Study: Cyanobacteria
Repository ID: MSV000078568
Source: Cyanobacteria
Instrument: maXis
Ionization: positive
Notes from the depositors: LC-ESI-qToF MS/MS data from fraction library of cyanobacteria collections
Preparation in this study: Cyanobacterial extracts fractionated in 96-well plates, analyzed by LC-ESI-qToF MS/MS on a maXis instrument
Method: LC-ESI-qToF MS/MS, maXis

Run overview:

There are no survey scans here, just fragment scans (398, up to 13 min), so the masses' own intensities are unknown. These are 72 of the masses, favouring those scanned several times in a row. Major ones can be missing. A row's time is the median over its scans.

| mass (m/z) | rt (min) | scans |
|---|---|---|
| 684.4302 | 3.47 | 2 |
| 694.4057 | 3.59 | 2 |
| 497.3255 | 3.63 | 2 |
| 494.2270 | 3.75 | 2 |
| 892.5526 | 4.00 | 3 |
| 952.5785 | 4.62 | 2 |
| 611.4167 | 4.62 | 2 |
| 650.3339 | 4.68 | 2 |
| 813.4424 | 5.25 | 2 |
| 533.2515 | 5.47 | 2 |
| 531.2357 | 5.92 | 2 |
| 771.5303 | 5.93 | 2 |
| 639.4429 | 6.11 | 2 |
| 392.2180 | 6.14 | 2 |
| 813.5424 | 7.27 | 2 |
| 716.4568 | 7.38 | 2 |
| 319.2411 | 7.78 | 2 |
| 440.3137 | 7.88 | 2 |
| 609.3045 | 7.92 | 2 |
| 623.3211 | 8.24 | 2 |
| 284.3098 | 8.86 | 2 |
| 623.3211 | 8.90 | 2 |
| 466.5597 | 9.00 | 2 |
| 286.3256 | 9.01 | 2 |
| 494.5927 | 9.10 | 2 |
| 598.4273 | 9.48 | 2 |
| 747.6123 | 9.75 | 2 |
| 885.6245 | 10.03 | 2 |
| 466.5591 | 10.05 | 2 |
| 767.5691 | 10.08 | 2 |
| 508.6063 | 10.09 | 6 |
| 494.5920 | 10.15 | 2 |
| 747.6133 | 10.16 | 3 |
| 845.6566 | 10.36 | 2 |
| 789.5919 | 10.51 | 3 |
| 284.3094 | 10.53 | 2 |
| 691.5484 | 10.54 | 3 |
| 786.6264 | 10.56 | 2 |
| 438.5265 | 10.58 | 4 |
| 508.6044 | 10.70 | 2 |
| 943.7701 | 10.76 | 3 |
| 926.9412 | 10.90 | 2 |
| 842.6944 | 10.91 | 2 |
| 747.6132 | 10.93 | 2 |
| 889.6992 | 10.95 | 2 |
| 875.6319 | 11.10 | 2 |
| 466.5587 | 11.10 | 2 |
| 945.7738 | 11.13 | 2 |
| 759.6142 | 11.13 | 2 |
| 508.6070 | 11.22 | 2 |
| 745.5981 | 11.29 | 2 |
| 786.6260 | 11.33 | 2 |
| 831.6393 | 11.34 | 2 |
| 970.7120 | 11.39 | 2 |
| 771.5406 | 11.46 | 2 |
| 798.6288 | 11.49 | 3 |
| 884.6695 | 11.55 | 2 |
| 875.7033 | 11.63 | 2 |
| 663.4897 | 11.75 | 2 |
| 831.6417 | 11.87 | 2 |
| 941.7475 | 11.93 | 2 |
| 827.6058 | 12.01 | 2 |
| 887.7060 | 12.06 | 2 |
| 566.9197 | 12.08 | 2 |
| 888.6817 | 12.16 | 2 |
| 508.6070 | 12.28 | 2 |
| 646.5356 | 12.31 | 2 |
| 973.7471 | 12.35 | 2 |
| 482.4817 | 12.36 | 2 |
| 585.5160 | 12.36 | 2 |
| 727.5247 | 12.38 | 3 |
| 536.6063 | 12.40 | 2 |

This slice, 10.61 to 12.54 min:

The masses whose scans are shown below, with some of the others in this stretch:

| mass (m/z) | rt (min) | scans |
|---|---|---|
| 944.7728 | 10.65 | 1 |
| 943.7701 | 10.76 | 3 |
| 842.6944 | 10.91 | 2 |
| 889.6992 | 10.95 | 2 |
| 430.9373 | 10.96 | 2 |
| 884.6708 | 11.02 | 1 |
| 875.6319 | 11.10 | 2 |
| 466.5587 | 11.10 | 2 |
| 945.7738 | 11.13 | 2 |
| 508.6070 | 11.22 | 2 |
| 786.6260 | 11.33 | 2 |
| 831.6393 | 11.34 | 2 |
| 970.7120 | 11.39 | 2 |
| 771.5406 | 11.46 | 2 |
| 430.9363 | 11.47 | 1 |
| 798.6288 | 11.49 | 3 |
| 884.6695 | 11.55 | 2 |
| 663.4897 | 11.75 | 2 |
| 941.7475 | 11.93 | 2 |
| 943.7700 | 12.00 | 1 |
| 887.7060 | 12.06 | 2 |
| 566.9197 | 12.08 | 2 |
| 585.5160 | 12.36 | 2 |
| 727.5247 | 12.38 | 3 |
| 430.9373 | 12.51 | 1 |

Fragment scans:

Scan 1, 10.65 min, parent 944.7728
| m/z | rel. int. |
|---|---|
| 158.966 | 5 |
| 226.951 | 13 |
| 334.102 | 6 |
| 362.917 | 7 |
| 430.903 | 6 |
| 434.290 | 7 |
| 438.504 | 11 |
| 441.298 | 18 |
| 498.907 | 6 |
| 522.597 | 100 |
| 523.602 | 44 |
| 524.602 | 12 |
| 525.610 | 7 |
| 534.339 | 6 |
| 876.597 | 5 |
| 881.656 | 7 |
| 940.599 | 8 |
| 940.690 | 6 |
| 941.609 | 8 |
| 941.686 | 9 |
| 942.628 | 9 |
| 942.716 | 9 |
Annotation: Tentative composition C61H102NO6+. Estimated probability 0.74.
Peaks: 522.597 C36H76N+; 441.298 C28H41O4+; 438.504 C30H64N+; 434.290 C25H40NO5+

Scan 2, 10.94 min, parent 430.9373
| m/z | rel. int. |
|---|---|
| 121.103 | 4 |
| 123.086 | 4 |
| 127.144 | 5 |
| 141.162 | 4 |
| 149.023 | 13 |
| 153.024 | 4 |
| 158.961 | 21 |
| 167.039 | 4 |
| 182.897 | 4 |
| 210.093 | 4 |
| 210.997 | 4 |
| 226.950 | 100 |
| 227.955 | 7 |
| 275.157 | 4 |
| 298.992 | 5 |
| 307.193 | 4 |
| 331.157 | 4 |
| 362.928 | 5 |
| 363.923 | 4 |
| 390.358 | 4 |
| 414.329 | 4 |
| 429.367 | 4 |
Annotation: Likely inorganic or metal-containing ion. This scan alone may not settle the call. Estimated probability 0.68.

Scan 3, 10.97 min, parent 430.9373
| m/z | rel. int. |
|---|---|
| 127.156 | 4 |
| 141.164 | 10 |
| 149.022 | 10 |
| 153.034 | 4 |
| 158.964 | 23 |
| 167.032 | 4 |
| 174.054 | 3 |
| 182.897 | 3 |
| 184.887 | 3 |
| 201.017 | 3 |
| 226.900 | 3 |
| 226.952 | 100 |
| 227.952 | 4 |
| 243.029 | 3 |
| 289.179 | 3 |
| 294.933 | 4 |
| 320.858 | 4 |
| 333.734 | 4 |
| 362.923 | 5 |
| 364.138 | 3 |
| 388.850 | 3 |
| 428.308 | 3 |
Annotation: Likely inorganic or metal-containing ion. Estimated probability 0.80.

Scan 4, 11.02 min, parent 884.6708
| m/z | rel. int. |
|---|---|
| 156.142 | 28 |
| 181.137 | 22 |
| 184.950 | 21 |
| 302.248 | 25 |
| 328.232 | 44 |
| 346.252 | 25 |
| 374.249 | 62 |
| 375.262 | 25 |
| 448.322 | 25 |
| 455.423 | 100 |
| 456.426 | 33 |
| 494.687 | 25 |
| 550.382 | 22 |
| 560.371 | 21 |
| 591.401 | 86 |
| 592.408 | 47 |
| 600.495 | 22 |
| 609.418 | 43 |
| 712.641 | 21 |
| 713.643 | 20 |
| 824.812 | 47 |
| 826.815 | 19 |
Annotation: Tentative composition C46H94NO14+. This scan alone may not settle the call.

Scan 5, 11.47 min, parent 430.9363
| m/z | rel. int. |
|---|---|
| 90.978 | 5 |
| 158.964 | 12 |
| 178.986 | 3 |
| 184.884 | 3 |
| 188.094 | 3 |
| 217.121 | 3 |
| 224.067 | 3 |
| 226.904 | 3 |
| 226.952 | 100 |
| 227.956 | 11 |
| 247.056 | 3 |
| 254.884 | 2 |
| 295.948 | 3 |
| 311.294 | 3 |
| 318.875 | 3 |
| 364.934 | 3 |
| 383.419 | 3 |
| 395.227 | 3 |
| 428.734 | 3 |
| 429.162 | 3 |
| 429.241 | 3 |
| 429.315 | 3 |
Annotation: Likely inorganic or metal-containing ion. Estimated probability 0.80.

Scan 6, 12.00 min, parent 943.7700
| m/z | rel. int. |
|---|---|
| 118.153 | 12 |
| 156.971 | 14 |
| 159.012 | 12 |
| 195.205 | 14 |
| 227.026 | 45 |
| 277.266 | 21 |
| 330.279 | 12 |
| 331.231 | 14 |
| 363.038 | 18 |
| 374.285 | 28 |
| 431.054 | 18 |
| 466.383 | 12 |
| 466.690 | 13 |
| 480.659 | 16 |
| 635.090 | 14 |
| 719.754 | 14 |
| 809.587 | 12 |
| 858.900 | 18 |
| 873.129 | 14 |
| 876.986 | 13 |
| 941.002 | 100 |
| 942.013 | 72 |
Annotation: Tentative composition C60H104NaO6+. This ion alone may not settle the call. Some main peaks are unassigned, so the spectrum may be mixed.

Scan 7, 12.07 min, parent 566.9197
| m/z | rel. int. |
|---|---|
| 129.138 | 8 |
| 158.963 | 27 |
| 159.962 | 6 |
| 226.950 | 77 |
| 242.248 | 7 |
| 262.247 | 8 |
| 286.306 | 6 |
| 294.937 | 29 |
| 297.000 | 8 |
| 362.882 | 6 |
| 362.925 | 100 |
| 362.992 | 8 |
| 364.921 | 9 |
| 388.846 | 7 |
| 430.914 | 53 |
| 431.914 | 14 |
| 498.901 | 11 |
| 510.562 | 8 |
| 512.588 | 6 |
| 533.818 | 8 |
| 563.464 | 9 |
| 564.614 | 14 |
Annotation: Likely inorganic or metal-containing ion. This scan alone may not settle the call. Estimated probability 0.69.

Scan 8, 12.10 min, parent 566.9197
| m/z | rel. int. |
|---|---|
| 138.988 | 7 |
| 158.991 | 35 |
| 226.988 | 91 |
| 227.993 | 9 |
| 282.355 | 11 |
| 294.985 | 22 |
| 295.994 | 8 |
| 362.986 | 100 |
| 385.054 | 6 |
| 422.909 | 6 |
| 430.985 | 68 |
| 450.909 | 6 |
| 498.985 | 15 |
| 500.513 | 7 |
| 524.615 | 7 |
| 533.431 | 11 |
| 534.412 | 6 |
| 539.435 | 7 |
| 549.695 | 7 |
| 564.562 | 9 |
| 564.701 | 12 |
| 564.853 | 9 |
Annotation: Likely inorganic or metal-containing ion. This scan alone may not settle the call. Estimated probability 0.66.

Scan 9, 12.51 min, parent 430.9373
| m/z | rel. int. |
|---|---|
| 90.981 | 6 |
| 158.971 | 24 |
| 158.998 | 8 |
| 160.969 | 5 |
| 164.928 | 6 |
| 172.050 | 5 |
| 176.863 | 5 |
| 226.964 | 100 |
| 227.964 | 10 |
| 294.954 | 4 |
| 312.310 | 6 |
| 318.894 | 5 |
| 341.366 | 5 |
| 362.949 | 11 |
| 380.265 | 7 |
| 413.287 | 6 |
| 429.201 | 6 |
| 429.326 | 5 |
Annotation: Likely inorganic or metal-containing ion. This scan alone may not settle the call. Estimated probability 0.59.

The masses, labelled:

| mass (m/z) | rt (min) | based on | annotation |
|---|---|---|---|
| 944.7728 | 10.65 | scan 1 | tentatively C61H102NO6+ |
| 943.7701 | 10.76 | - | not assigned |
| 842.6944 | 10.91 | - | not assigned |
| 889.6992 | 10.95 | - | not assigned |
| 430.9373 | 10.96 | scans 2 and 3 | probably an inorganic or metal-containing ion |
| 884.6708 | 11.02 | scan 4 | tentatively C46H94NO14+ |
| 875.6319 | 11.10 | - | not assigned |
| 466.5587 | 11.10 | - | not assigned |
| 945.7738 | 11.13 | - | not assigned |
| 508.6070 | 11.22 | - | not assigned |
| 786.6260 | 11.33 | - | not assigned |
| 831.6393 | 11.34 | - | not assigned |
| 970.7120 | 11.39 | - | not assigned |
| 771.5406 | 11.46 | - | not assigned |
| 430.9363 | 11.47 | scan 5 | probably an inorganic or metal-containing ion |
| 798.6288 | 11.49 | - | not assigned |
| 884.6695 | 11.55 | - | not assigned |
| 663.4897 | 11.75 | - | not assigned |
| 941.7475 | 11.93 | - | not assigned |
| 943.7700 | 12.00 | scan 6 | tentatively C60H104NaO6+ (the spectrum may be mixed) |
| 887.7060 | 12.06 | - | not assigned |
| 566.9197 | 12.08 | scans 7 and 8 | probably an inorganic or metal-containing ion |
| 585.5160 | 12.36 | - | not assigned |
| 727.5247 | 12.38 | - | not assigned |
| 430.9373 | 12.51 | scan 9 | probably an inorganic or metal-containing ion |